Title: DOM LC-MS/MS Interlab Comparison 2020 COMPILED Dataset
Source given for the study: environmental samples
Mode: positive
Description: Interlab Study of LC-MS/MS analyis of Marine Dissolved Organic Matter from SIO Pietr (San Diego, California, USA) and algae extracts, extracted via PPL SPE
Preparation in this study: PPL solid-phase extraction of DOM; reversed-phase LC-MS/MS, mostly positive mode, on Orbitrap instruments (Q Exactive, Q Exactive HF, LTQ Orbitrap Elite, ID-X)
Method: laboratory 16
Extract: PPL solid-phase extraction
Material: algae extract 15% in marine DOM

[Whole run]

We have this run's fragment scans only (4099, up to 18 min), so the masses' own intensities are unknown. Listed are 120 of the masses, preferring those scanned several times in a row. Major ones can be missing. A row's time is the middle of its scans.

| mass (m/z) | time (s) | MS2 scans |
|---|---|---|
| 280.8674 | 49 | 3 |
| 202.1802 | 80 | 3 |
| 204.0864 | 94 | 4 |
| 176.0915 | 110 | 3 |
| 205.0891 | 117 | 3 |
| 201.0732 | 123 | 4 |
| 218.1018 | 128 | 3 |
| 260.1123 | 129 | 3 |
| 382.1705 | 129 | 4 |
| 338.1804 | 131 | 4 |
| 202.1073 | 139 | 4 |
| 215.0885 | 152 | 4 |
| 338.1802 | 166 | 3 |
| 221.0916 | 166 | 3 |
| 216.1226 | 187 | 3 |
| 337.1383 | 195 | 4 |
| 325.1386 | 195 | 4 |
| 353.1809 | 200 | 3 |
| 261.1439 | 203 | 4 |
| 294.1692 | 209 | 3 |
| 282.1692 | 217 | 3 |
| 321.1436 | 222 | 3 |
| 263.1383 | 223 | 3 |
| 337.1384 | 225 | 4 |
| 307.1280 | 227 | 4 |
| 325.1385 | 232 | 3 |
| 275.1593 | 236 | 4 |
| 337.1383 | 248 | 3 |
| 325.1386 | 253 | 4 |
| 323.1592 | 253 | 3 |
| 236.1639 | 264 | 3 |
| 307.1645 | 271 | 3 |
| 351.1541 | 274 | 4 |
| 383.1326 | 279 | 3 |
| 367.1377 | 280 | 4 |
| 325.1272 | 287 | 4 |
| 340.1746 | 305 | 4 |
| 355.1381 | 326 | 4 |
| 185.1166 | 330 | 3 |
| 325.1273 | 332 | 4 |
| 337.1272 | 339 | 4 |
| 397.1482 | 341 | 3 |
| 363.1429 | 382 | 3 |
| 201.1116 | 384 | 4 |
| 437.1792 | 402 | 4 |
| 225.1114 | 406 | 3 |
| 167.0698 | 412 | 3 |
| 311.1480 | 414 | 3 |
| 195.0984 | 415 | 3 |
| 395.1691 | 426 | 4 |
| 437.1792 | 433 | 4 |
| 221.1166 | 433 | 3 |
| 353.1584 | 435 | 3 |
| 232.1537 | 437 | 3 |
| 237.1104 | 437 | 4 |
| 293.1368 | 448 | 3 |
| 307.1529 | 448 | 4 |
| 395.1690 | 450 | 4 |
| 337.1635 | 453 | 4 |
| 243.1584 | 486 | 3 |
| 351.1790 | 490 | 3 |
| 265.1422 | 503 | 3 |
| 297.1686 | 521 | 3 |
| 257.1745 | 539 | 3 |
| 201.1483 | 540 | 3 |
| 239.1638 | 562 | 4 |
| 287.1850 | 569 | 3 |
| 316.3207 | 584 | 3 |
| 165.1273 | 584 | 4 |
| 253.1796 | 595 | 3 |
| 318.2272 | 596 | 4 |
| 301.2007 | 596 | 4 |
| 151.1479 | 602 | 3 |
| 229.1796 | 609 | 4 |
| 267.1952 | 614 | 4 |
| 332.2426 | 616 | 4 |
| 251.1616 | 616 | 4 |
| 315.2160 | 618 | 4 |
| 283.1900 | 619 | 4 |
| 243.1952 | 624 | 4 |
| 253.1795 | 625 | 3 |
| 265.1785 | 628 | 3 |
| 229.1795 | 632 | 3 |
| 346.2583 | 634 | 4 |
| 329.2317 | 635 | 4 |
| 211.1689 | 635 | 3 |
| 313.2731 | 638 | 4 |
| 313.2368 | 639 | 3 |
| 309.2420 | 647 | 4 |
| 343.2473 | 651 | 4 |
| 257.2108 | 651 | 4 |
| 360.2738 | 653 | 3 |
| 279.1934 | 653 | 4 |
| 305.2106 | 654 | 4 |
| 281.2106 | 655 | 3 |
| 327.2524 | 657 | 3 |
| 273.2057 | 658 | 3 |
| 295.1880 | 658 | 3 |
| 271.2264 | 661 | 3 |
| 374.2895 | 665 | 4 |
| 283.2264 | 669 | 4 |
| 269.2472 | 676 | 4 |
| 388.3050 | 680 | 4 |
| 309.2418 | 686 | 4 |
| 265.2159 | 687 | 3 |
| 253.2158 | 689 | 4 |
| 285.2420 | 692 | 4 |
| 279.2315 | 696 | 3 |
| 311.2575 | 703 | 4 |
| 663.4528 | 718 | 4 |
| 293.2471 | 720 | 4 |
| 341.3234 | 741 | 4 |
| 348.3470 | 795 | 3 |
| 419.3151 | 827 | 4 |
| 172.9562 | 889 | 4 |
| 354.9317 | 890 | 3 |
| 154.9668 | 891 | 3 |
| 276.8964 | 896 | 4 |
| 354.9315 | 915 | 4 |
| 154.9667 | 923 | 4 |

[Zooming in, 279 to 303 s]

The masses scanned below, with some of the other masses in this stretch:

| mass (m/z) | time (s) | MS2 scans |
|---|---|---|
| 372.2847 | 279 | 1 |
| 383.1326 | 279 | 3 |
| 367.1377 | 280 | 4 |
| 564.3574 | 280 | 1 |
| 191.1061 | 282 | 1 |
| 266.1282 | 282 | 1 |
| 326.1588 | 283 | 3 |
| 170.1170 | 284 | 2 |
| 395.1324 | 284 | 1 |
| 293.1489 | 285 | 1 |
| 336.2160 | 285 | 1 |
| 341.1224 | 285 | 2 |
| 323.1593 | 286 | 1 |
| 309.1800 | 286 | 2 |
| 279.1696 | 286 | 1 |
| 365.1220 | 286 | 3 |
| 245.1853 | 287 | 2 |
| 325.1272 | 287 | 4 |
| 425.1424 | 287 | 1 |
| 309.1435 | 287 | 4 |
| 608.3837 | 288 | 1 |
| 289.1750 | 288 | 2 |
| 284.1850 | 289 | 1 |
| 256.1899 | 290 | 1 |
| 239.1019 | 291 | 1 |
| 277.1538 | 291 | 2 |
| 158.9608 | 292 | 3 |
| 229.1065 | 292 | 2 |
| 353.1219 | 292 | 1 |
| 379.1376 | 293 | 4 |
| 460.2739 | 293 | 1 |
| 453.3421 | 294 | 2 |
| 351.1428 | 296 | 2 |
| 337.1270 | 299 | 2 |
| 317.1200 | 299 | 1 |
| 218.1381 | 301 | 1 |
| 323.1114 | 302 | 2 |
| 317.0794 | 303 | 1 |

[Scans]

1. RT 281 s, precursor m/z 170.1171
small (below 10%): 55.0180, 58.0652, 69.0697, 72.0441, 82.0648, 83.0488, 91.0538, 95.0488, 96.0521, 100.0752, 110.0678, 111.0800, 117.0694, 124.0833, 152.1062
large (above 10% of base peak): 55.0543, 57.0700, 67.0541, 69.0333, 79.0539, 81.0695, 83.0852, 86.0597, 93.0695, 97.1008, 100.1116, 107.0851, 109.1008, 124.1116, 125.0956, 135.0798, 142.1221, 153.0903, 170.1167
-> Composition C9H16NO2+; not identified further.
Peak assignments: 170.1167 = C9H16NO2+ precursor; 153.0903 = C9H13O2+ (loss of NH3); 152.1062 = C9H14NO+ (loss of H2O); 142.1221 = C8H16NO+ (loss of CO); 135.0798 = C9H11O+ (loss of H2O + NH3); 125.0956 = C8H13O+ (loss of CH3NO); 124.1116 = C8H14N+ (loss of CH2O2); 111.0800 = C7H11O+ (loss of C2H5NO); 109.1008 = C8H13+ (loss of CH3NO2); 107.0851 = C8H11+ (loss of CH5NO2); 100.1116 = C6H14N+ (loss of C3H2O2); 100.0752 = C5H10NO+ (loss of C4H6O); 97.1008 = C7H13+ (loss of C2H3NO2); 95.0488 = C6H7O+ (loss of C3H9NO); 93.0695 = C7H9+ (loss of C2H7NO2); 86.0597 = C4H8NO+ (loss of C5H8O); 83.0852 = C6H11+ (loss of C3H5NO2); 83.0488 = C5H7O+ (loss of C4H9NO); 81.0695 = C6H9+ (loss of C3H7NO2); 79.0539 = C6H7+ (loss of C3H9NO2); 69.0697 = C5H9+; 69.0333 = C4H5O+; 67.0541 = C5H7+; 57.0700 = C4H9+; 55.0543 = C4H7+; 55.0180 = C3H3O+

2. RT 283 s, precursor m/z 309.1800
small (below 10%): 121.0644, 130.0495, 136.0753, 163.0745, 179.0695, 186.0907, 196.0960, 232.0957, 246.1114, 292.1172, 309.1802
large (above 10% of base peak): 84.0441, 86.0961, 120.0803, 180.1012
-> Likely formula C16H24N2O4 ([M+H]+, ion C16H25N2O4+). Likely class: Carboxylic acids and derivatives.
Peak assignments: 309.1802 = C16H25N2O4+ precursor; 196.0960 = C10H14NO3+; 180.1012 = C10H14NO2+; 163.0745 = C10H11O2+; 130.0495 = C5H8NO3+; 121.0644 = C8H9O+; 120.0803 = C8H10N+; 86.0961 = C5H12N+; 84.0441 = C4H6NO+

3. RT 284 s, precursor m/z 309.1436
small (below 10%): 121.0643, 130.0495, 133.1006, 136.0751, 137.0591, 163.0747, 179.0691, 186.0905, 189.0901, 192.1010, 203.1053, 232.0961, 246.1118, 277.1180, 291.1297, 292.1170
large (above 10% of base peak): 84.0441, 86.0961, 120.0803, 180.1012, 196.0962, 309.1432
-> Composition C15H21N2O5+; not identified further. Likely class: Carboxylic acids and derivatives.
Peak assignments: 309.1432 = C15H21N2O5+ precursor; 292.1170 = C15H18NO5+ (loss of NH3); 277.1180 = C14H17N2O4+ (loss of CH4O); 232.0961 = C13H14NO3+ (loss of C2H7NO2); 196.0962 = C10H14NO3+; 192.1010 = C11H14NO2+; 186.0905 = C12H12NO+; 180.1012 = C10H14NO2+; 179.0691 = C10H11O3+; 163.0747 = C10H11O2+; 136.0751 = C8H10NO+; 133.1006 = C10H13+; 130.0495 = C5H8NO3+; 121.0643 = C8H9O+; 120.0803 = C8H10N+; 86.0961 = C5H12N+; 84.0441 = C4H6NO+

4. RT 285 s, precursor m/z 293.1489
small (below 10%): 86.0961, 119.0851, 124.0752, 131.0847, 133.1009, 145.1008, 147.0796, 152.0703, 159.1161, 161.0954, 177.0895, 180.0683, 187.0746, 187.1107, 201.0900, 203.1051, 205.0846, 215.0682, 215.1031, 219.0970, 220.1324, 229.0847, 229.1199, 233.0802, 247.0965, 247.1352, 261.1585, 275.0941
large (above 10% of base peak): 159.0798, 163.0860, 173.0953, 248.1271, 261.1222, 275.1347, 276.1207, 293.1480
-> Composition C15H21N2O4+; not identified further.
Peak assignments: 293.1480 = C15H21N2O4+ precursor; 261.1222 = C14H17N2O3+ (loss of CH4O); 248.1271 = C14H18NO3+ (loss of CH3NO); 247.0965 = C14H15O4+ (loss of CH6N2); 233.0802 = C13H13O4+ (loss of C2H8N2); 229.0847 = C14H13O3+; 220.1324 = C13H18NO2+ (loss of C2H3NO2); 205.0846 = C12H13O3+ (loss of C3H8N2O); 201.0900 = C13H13O2+ (loss of C2H8N2O2); 187.1107 = C13H15O+; 187.0746 = C12H11O2+; 173.0953 = C12H13O+; 163.0860 = C9H11N2O+; 161.0954 = C11H13O+; 159.1161 = C12H15+; 159.0798 = C11H11O+; 152.0703 = C8H10NO2+; 147.0796 = C10H11O+; 145.1008 = C11H13+; 133.1009 = C10H13+; 131.0847 = C10H11+; 124.0752 = C7H10NO+; 119.0851 = C9H11+; 86.0961 = C5H12N+

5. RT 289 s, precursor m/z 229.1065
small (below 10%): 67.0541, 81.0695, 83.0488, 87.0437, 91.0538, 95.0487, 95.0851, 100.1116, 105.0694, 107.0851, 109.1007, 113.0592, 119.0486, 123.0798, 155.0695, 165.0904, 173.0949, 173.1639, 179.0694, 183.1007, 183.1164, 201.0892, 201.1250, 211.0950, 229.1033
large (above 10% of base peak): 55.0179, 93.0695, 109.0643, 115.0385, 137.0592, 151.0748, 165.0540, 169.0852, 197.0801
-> Likely formula C11H16O5 ([M+H]+, ion C11H17O5+).
Peak assignments: 197.0801 = C10H13O4+ (loss of CH4O); 183.1007 = C10H15O3+ (loss of CH2O2); 179.0694 = C10H11O3+; 169.0852 = C9H13O3+ (loss of C2H4O2); 165.0904 = C10H13O2+ (loss of CH2O2 + H2O); 165.0540 = C9H9O3+; 155.0695 = C8H11O3+ (loss of C3H6O2); 151.0748 = C9H11O2+ (loss of C2H6O3); 137.0592 = C8H9O2+ (loss of C3H8O3); 123.0798 = C8H11O+; 115.0385 = C5H7O3+; 109.1007 = C8H13+; 109.0643 = C7H9O+; 105.0694 = C8H9+; 95.0487 = C6H7O+; 93.0695 = C7H9+; 91.0538 = C7H7+; 87.0437 = C4H7O2+; 81.0695 = C6H9+; 67.0541 = C5H7+; 55.0179 = C3H3O+

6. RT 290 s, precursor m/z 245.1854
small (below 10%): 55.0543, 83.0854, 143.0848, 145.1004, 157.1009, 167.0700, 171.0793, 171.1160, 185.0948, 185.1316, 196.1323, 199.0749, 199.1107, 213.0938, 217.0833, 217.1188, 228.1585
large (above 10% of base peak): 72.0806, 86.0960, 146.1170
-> Likely formula C12H24N2O3 ([M+H]+, ion C12H25N2O3+). Likely class: Carboxylic acids and derivatives.
Candidates for C12H24N2O3 [M+H]+, with the chance of each: COC(=O)C(CC(C)C)NC(=O)C(N)C(C)C (19%); other (81%)
Peak assignments: 228.1585 = C12H22NO3+ (loss of NH3); 146.1170 = C7H16NO2+ (loss of C5H9NO); 86.0960 = C5H12N+; 72.0806 = C4H10N+; 55.0543 = C4H7+

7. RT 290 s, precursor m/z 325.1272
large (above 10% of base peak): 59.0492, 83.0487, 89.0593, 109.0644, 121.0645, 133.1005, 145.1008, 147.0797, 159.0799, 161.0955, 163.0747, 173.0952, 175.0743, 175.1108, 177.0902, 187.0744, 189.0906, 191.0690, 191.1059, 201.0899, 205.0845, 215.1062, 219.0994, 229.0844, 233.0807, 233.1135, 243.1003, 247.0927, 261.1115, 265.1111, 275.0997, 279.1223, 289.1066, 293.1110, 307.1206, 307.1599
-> Likely formula C16H20O7 ([M+H]+, ion C16H21O7+).
Peak assignments: 289.1066 = C16H17O5+ (loss of 2 H2O); 279.1223 = C15H19O5+ (loss of CH2O2); 261.1115 = C15H17O4+ (loss of CH2O2 + H2O); 243.1003 = C15H15O3+; 233.0807 = C13H13O4+ (loss of C3H8O3); 229.0844 = C14H13O3+; 215.1062 = C14H15O2+; 205.0845 = C12H13O3+; 201.0899 = C13H13O2+; 191.1059 = C12H15O2+; 191.0690 = C11H11O3+; 189.0906 = C12H13O2+; 187.0744 = C12H11O2+; 177.0902 = C11H13O2+; 175.1108 = C12H15O+; 175.0743 = C11H11O2+; 173.0952 = C12H13O+; 163.0747 = C10H11O2+; 161.0955 = C11H13O+; 159.0799 = C11H11O+; 147.0797 = C10H11O+; 145.1008 = C11H13+; 133.1005 = C10H13+; 121.0645 = C8H9O+; 109.0644 = C7H9O+; 89.0593 = C4H9O2+; 83.0487 = C5H7O+; 59.0492 = C3H7O+

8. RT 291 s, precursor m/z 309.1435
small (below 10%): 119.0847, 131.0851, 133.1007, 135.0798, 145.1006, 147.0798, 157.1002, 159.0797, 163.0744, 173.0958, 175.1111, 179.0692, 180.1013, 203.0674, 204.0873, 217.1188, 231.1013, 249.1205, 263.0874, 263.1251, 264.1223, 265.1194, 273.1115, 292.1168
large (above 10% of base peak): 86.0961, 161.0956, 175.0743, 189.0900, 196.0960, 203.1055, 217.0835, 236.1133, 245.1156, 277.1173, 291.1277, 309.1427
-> Likely formula C15H20N2O5 ([M+H]+, ion C15H21N2O5+). Likely class: Carboxylic acids and derivatives.
Peak assignments: 309.1427 = C15H21N2O5+ precursor; 292.1168 = C15H18NO5+ (loss of NH3); 277.1173 = C14H17N2O4+ (loss of CH4O); 264.1223 = C14H18NO4+ (loss of CH3NO); 231.1013 = C14H15O3+ (loss of CH6N2O2); 203.1055 = C13H15O2+; 196.0960 = C10H14NO3+; 189.0900 = C12H13O2+; 180.1013 = C10H14NO2+; 179.0692 = C10H11O3+; 175.1111 = C12H15O+; 175.0743 = C11H11O2+; 173.0958 = C12H13O+; 163.0744 = C10H11O2+; 161.0956 = C11H13O+; 159.0797 = C11H11O+; 157.1002 = C12H13+; 147.0798 = C10H11O+; 145.1006 = C11H13+; 135.0798 = C9H11O+; 133.1007 = C10H13+; 131.0851 = C10H11+; 119.0847 = C9H11+; 86.0961 = C5H12N+

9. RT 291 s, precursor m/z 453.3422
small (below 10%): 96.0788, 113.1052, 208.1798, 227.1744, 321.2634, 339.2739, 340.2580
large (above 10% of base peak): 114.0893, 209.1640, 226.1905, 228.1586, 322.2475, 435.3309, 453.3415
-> Composition C24H45N4O4+; not identified further. Likely class: Lactams.
Peak assignments: 453.3415 = C24H45N4O4+ precursor; 435.3309 = C24H43N4O3+ (loss of H2O); 340.2580 = C18H34N3O3+; 339.2739 = C18H35N4O2+; 322.2475 = C18H32N3O2+; 228.1586 = C12H22NO3+; 227.1744 = C12H23N2O2+; 226.1905 = C12H24N3O+; 209.1640 = C12H21N2O+

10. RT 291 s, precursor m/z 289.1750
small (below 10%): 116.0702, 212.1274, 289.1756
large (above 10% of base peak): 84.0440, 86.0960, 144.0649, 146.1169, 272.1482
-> Likely formula C13H24N2O5 ([M+H]+, ion C13H25N2O5+). Likely class: Carboxylic acids and derivatives.
Candidates for C13H24N2O5 [M+H]+, with the chance of each: COC(=O)C(N)CCC(=O)NC(CC(C)C)C(=O)OC (in silico) (13%); other (87%)
Peak assignments: 289.1756 = C13H25N2O5+ precursor; 272.1482 = C13H22NO5+ (loss of NH3); 212.1274 = C11H18NO3+ (loss of C2H7NO2); 146.1169 = C7H16NO2+; 144.0649 = C6H10NO3+; 116.0702 = C5H10NO2+; 86.0960 = C5H12N+; 84.0440 = C4H6NO+

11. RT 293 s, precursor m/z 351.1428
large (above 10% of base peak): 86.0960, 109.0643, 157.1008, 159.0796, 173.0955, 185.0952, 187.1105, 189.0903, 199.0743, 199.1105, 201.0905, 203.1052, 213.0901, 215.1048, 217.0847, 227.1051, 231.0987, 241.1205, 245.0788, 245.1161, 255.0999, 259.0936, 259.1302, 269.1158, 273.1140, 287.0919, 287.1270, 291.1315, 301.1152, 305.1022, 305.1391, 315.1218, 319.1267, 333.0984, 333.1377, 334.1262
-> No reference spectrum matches. Formula: undetermined. Losses from the precursor: 2 H2O to 315.1218, CH2O2 + H2O to 287.1270, C6H10O5 to 189.0903. Fragments with one fitting formula: 159.0796 C11H11O+, 157.1008 C12H13+, 109.0643 C7H9O+, 86.0960 C5H12N+. Commonly read as 86.0960 (leucine or isoleucine immonium), though other structures fit.

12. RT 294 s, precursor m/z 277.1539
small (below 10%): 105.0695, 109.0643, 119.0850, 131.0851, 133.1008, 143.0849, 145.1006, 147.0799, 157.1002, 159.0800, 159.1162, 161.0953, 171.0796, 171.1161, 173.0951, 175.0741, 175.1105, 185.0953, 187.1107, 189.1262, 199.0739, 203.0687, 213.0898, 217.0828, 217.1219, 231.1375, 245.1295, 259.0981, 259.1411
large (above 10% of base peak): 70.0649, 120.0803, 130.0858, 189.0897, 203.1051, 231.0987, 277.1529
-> Likely formula C15H20N2O3 ([M+H]+, ion C15H21N2O3+). Likely class: Carboxylic acids and derivatives.
Peak assignments: 277.1529 = C15H21N2O3+ precursor; 217.1219 = C14H17O2+ (loss of CH4N2O); 213.0898 = C14H13O2+; 199.0739 = C13H11O2+; 189.0897 = C12H13O2+ (loss of C3H8N2O); 187.1107 = C13H15O+ (loss of C2H6N2O2); 185.0953 = C13H13O+ (loss of C2H8N2O2); 175.1105 = C12H15O+; 175.0741 = C11H11O2+; 173.0951 = C12H13O+; 171.1161 = C13H15+; 171.0796 = C12H11O+; 161.0953 = C11H13O+; 159.1162 = C12H15+; 159.0800 = C11H11O+; 157.1002 = C12H13+; 147.0799 = C10H11O+; 145.1006 = C11H13+; 143.0849 = C11H11+; 133.1008 = C10H13+; 131.0851 = C10H11+; 130.0858 = C6H12NO2+; 120.0803 = C8H10N+; 119.0850 = C9H11+; 105.0695 = C8H9+; 70.0649 = C4H8N+

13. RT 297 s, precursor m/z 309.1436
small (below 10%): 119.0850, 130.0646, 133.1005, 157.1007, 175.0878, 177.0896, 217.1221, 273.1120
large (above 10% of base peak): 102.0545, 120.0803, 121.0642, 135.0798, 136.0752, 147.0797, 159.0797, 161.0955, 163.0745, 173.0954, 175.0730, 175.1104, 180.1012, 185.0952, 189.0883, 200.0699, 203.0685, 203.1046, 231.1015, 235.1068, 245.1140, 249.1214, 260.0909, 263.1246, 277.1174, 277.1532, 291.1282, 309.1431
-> [M+H]+ of C15H20N2O5; a weak lead is COC(=O)CC(N)C(=O)NC(Cc1ccccc1)C(=O)OC or something close to it. Likely class: Carboxylic acids and derivatives.
Candidates for C15H20N2O5 [M+H]+, with the chance of each: COC(=O)CC(N)C(=O)NC(Cc1ccccc1)C(=O)OC (43%); other (57%)
Peak assignments: 309.1431 = C15H21N2O5+ precursor; 277.1174 = C14H17N2O4+ (loss of CH4O); 260.0909 = C14H14NO4+; 235.1068 = C12H15N2O3+ (loss of C3H6O2); 231.1015 = C14H15O3+ (loss of CH6N2O2); 217.1221 = C14H17O2+ (loss of CH4N2O3); 200.0699 = C12H10NO2+; 185.0952 = C13H13O+; 180.1012 = C10H14NO2+; 177.0896 = C11H13O2+; 175.1104 = C12H15O+; 173.0954 = C12H13O+; 163.0745 = C10H11O2+; 161.0955 = C11H13O+; 159.0797 = C11H11O+; 157.1007 = C12H13+; 147.0797 = C10H11O+; 136.0752 = C8H10NO+; 135.0798 = C9H11O+; 133.1005 = C10H13+; 130.0646 = C9H8N+; 121.0642 = C8H9O+; 120.0803 = C8H10N+; 119.0850 = C9H11+; 102.0545 = C4H8NO2+

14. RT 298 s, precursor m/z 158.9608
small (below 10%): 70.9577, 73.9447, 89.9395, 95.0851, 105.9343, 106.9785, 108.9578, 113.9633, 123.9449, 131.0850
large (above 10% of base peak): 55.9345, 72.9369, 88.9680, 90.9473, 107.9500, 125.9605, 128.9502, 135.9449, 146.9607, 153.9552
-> Likely inorganic or metal-containing ion.

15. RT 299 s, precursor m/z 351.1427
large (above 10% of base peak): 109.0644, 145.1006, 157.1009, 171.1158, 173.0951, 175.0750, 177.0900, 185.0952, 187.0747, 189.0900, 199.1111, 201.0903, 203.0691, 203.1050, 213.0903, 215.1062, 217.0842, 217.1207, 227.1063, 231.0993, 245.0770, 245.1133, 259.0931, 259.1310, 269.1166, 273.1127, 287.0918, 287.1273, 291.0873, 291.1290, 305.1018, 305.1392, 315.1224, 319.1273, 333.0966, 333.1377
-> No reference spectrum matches. Formula: undetermined. Losses from the precursor: 2 H2O to 315.1224, C2H6O to 305.1018, CH2O2 + H2O to 287.1273, C6H10O5 to 189.0900. Fragments with one fitting formula: 157.1009 C12H13+, 145.1006 C11H13+, 109.0644 C7H9O+.

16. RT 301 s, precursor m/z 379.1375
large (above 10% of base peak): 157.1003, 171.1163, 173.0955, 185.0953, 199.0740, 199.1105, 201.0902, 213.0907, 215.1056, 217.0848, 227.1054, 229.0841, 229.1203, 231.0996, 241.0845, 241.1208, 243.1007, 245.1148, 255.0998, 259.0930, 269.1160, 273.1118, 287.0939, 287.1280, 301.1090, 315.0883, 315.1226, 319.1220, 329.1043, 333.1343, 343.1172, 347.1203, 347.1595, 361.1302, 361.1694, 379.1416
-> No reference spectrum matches. Formula: undetermined. Losses from the precursor: 2 H2O to 343.1172, C6H10O5 to 217.0848, C6H12O6 to 199.0740. Fragments with one fitting formula: 171.1163 C13H15+, 157.1003 C12H13+.

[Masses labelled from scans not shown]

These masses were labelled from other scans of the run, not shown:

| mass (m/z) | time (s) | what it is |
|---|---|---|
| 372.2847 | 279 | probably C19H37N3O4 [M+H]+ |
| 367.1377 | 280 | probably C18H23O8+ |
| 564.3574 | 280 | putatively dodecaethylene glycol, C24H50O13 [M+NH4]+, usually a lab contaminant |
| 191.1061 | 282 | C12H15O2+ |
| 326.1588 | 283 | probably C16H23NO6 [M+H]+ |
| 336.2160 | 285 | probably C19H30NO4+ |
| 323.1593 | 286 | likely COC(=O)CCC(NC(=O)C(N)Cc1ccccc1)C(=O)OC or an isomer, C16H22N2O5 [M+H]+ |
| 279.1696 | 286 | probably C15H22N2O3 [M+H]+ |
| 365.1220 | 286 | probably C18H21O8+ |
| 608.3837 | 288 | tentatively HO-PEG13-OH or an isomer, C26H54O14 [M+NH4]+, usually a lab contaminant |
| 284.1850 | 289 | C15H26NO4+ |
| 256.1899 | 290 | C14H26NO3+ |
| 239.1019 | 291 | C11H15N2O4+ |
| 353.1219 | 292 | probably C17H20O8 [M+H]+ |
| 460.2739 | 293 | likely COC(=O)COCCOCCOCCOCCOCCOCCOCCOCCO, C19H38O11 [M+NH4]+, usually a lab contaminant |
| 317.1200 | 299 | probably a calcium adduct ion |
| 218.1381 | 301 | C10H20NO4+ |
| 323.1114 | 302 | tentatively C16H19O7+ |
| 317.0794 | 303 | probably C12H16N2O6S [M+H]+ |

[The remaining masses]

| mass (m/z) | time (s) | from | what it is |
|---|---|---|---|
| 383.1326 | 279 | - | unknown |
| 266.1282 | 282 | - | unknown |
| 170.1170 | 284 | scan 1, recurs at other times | C9H16NO2+ (perhaps background, or a peak's tail) |
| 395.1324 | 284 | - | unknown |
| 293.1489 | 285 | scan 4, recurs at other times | C15H21N2O4+ (perhaps background, or a peak's tail) |
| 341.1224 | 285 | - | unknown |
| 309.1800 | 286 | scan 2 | probably C16H24N2O4 [M+H]+ |
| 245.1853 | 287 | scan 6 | probably C12H24N2O3 [M+H]+ |
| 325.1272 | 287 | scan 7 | probably C16H20O7 [M+H]+ |
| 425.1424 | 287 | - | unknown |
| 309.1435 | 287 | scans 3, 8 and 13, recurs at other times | tentatively COC(=O)CC(N)C(=O)NC(Cc1ccccc1)C(=O)OC or an isomer, C15H20N2O5 [M+H]+ (perhaps background, or a peak's tail) |
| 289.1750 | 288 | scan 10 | probably C13H24N2O5 [M+H]+ |
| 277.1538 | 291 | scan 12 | probably C15H20N2O3 [M+H]+ |
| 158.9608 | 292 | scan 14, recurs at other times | probably an inorganic or metal-containing ion (perhaps background, or a peak's tail) |
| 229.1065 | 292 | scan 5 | probably C11H16O5 [M+H]+ |
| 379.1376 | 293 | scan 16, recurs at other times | unknown (perhaps background, or a peak's tail) |
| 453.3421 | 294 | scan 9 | C24H45N4O4+ |
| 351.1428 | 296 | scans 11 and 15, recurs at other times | unknown (perhaps background, or a peak's tail) |
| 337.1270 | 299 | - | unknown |